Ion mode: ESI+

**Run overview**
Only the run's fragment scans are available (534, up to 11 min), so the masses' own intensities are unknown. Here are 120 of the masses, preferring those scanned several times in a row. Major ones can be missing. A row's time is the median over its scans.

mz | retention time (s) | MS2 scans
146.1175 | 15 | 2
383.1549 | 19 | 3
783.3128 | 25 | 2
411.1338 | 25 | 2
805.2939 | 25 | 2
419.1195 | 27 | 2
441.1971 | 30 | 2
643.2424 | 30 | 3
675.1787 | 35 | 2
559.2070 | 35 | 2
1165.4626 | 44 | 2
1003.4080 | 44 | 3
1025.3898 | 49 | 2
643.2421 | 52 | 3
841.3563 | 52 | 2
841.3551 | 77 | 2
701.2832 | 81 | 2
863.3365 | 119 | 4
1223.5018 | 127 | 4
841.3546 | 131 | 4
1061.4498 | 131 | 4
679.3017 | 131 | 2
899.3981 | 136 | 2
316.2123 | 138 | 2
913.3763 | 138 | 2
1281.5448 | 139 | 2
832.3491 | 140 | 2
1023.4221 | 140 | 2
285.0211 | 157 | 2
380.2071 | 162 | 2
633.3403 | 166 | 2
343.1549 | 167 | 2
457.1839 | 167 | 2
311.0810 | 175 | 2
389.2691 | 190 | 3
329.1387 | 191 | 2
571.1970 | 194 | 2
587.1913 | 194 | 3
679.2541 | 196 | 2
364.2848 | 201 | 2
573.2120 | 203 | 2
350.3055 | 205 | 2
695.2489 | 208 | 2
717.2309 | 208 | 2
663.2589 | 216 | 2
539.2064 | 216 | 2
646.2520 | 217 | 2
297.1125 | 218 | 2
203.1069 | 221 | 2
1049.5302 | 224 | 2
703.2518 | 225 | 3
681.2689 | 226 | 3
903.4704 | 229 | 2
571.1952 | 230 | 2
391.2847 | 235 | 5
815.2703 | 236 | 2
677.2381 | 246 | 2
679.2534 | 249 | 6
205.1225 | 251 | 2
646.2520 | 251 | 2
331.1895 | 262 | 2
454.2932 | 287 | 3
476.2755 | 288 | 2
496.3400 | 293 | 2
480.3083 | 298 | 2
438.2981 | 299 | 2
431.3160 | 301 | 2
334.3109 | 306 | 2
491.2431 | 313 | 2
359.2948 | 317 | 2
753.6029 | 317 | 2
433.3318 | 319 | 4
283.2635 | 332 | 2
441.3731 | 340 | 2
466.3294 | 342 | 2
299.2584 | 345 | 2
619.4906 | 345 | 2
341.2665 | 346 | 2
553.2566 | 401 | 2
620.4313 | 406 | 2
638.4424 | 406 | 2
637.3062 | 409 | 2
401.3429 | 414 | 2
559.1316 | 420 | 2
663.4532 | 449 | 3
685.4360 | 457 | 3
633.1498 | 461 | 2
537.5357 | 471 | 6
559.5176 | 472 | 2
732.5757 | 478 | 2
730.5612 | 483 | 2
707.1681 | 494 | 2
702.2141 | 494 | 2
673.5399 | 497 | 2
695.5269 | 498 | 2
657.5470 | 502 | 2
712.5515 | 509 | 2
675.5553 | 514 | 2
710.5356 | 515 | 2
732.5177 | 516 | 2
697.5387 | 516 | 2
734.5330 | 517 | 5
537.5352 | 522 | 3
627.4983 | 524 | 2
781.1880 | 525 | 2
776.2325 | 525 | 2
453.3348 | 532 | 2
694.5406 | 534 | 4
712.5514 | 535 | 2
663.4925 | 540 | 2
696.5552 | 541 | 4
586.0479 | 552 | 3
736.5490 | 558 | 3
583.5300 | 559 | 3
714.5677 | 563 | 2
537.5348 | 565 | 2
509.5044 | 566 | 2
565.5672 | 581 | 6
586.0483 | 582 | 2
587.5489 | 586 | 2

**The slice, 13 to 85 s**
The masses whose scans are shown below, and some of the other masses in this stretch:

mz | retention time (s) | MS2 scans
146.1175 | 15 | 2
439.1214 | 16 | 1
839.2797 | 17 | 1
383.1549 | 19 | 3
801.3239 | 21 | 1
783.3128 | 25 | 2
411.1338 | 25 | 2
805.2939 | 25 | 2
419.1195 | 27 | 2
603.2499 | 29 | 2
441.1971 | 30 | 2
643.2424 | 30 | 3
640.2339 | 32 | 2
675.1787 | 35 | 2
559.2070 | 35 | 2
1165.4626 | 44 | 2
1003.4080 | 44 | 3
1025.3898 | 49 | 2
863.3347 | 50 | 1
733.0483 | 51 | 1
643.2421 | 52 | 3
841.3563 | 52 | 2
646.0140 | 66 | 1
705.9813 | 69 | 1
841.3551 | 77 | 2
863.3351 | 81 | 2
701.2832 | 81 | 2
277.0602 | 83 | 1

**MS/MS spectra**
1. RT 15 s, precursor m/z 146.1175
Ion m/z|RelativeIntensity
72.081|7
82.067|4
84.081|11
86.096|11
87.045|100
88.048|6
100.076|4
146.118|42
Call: Ion formula C7H16NO2+; adduct and structure open. Confidence 1.00.
Peak formulas, by exact mass: 72.081 C4H10N+ (loss of C3H6O2); 84.081 C5H10N+ (loss of C2H6O2); 86.096 C5H12N+ (loss of C2H4O2); 87.045 C4H7O2+ (loss of C3H9N); 100.076 C5H10NO+ (loss of C2H6O); 146.118 C7H16NO2+ (precursor)

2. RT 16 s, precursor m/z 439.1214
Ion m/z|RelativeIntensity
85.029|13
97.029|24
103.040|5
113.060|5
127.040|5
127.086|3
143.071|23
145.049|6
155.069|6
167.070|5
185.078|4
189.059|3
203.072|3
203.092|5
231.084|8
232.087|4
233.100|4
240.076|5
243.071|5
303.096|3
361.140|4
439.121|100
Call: Ion formula probably C18H24NaO11+. Confidence 0.80.
Peak formulas, by exact mass: 85.029 C4H5O2+; 97.029 C5H5O2+; 103.040 C4H7O3+; 113.060 C6H9O2+; 127.040 C6H7O3+; 143.071 C7H11O3+; 167.070 C9H11O3+; 185.078 C7H14NaO4+; 203.092 C9H15O5+; 231.084 C8H16NaO6+; 233.100 C8H18NaO6+; 240.076 C13H13NaO3+•; 243.071 C7H15O9+; 439.121 C18H24NaO11+ (precursor)

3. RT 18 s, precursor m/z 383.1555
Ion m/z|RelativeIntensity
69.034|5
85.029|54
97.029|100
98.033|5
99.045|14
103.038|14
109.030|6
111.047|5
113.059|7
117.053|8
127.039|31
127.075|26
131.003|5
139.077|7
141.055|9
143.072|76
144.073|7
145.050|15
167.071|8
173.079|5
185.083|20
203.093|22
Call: C15H27O11+; most likely C15H26O11 as [M+H]+. No structure assigned. Confidence 0.72.
Peak formulas, by exact mass: 69.034 C4H5O+; 85.029 C4H5O2+; 97.029 C5H5O2+; 99.045 C5H7O2+; 103.038 C4H7O3+; 113.059 C6H9O2+; 127.039 C6H7O3+; 127.075 C7H11O2+; 141.055 C7H9O3+; 145.050 C6H9O4+; 167.071 C9H11O3+

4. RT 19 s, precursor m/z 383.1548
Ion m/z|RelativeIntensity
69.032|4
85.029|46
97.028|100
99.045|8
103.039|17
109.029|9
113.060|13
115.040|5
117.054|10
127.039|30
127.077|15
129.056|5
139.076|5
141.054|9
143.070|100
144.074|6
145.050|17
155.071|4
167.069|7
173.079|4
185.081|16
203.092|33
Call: C15H27O11+; most likely C15H26O11 as [M+H]+. No structure assigned. Confidence 0.72.
Peak formulas, by exact mass: 85.029 C4H5O2+; 97.028 C5H5O2+; 99.045 C5H7O2+; 103.039 C4H7O3+; 109.029 C6H5O2+; 113.060 C6H9O2+; 117.054 C5H9O3+; 127.039 C6H7O3+; 139.076 C8H11O2+; 141.054 C7H9O3+; 143.070 C7H11O3+; 145.050 C6H9O4+; 167.069 C9H11O3+; 185.081 C9H13O4+; 203.092 C9H15O5+

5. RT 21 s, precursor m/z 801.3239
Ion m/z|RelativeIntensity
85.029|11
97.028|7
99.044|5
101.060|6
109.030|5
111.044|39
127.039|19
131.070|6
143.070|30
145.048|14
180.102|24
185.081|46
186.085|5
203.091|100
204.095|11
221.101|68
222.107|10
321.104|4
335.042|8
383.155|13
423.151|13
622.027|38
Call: Low-mass fragments fit 143.070 C7H11O3+, 127.039 C6H7O3+, 111.044 C6H7O2+, 99.044 C5H7O2+, 97.028 C5H5O2+, 85.029 C4H5O2+.

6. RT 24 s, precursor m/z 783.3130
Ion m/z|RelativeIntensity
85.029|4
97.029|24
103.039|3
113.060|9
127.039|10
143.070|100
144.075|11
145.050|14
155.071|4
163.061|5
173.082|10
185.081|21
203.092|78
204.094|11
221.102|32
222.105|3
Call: Low-mass fragments fit 163.061 C6H11O5+, 143.070 C7H11O3+, 127.039 C6H7O3+, 113.060 C6H9O2+, 97.029 C5H5O2+.

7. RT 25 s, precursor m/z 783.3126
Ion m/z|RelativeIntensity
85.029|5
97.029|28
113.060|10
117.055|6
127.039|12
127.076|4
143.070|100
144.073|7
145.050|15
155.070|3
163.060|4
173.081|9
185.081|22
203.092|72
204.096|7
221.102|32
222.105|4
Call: Low-mass fragments fit 173.081 C8H13O4+, 145.050 C6H9O4+, 143.070 C7H11O3+, 127.039 C6H7O3+, 117.055 C5H9O3+, 113.060 C6H9O2+.

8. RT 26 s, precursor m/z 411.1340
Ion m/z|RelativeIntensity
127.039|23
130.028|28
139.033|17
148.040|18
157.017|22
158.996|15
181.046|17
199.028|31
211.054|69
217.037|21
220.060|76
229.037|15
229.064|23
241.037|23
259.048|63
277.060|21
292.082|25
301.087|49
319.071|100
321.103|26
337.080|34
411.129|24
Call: Low-mass fragments fit 127.039 C6H7O3+.

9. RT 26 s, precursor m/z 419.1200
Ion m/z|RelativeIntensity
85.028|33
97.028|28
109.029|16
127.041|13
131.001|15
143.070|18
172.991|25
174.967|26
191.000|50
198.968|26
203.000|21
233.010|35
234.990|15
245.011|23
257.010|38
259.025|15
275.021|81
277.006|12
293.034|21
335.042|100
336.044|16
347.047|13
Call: Low-mass fragments fit 97.028 C5H5O2+, 85.028 C4H5O2+.

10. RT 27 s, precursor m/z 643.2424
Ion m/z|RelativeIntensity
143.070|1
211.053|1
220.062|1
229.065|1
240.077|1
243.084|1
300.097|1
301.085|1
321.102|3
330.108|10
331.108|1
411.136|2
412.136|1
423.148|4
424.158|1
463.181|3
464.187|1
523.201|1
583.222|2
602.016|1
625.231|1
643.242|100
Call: Losses from the precursor: H2O to 625.231, C2H4O2 to 583.222. Low-mass fragments fit 143.070 C7H11O3+.

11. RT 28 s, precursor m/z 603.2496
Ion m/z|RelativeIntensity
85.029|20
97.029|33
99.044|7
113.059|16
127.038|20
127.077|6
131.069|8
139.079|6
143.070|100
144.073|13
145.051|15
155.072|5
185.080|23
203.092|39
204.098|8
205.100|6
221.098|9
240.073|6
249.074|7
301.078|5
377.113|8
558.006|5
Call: Low-mass fragments fit 145.051 C7H5N4+, 143.070 C7H11O3+, 99.044 C5H7O2+.

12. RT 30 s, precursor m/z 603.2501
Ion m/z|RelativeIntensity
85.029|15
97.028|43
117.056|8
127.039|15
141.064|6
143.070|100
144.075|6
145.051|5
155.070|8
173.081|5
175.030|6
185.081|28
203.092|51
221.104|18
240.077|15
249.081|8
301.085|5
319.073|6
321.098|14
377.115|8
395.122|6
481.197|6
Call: Ion formula probably C24H43O17+. Confidence 0.76.
Peak formulas, by exact mass: 85.029 C4H5O2+; 97.028 C5H5O2+; 127.039 C6H7O3+; 143.070 C7H11O3+; 155.070 C8H11O3+; 173.081 C8H13O4+; 185.081 C9H13O4+; 203.092 C9H15O5+

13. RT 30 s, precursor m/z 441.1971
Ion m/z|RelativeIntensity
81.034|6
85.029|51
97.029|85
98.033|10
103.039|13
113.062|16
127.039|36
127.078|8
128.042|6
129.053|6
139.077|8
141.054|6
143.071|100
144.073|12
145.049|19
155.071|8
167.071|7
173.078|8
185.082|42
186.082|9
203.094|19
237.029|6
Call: Ion formula C18H33O12+; adduct and structure open. Confidence 0.92.
Peak formulas, by exact mass: 81.034 C5H5O+; 85.029 C4H5O2+; 97.029 C5H5O2+; 103.039 C4H7O3+; 127.039 C6H7O3+; 141.054 C7H9O3+; 143.071 C7H11O3+; 145.049 C6H9O4+; 155.071 C8H11O3+; 167.071 C9H11O3+

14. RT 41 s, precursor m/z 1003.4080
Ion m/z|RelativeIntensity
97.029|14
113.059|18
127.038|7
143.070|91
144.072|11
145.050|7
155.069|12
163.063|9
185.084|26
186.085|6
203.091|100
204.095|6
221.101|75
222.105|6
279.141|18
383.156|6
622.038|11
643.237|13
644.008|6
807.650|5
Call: Low-mass fragments fit 145.050 C6H9O4+, 143.070 C7H11O3+, 97.029 C5H5O2+.

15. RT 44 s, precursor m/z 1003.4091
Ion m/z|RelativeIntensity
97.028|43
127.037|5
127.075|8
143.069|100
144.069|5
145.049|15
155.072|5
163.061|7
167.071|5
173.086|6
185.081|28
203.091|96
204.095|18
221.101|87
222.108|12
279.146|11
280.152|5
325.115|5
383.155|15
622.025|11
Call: Low-mass fragments fit 163.061 C6H11O5+, 127.075 C7H11O2+, 97.028 C5H5O2+.

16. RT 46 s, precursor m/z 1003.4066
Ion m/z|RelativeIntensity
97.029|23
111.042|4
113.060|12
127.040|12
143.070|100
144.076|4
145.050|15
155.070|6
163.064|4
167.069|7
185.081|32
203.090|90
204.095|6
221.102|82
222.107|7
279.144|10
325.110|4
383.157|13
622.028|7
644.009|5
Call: Low-mass fragments fit 143.070 C7H11O3+, 113.060 C6H9O2+, 97.029 C5H5O2+.

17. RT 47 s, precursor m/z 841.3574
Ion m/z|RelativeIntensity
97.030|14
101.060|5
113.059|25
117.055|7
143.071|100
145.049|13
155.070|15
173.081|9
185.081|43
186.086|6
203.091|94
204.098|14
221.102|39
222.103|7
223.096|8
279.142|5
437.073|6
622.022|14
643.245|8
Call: Low-mass fragments fit 173.081 C8H13O4+, 145.049 C6H9O4+, 143.071 C7H11O3+, 117.055 C5H9O3+, 101.060 C5H9O2+.

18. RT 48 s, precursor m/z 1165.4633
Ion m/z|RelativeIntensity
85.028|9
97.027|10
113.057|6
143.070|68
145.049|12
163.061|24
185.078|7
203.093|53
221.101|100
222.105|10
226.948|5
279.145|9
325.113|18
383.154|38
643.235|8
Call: Low-mass fragments fit 143.070 C7H11O3+, 85.028 C4H5O2+.

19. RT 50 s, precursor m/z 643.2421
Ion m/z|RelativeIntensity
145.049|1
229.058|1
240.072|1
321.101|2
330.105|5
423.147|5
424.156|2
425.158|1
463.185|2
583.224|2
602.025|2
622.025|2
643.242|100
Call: Unknown.

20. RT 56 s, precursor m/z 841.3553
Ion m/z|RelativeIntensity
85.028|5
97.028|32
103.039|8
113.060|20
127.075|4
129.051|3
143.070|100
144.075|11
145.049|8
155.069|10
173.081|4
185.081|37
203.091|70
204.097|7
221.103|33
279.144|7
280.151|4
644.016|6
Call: Low-mass fragments fit 143.070 C7H11O3+, 113.060 C6H9O2+, 103.039 C4H7O3+, 97.028 C5H5O2+.

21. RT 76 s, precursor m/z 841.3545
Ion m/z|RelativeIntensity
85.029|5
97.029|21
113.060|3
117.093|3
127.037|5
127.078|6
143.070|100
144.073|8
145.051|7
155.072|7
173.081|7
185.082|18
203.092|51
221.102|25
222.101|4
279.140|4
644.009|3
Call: Low-mass fragments fit 145.051 C7H5N4+, 143.070 C7H11O3+.

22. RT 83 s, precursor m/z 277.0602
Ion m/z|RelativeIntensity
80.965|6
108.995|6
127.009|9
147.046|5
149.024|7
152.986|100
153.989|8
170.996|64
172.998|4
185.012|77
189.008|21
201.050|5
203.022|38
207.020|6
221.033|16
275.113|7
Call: Reads as metal adduct ion. Confidence 0.82.

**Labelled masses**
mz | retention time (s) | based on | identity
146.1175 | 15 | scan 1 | C7H16NO2+
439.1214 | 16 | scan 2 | tentatively C18H24NaO11+
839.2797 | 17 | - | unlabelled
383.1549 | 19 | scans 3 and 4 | probably C15H26O11 [M+H]+
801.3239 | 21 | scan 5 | unlabelled
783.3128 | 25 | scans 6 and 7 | unlabelled
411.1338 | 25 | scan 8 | unlabelled
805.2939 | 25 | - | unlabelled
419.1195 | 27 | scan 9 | unlabelled
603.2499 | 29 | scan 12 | tentatively C24H43O17+
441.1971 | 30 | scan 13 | C18H33O12+
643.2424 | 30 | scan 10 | unlabelled
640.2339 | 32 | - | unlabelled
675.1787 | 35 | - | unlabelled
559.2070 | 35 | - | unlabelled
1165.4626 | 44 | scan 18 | unlabelled
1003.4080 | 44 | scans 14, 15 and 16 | unlabelled
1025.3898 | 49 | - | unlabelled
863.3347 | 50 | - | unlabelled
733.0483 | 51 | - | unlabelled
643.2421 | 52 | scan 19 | unlabelled
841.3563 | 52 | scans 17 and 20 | unlabelled
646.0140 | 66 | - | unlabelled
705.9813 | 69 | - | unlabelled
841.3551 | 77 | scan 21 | unlabelled
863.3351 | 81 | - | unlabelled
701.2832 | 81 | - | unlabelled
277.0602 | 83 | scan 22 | probably a metal adduct ion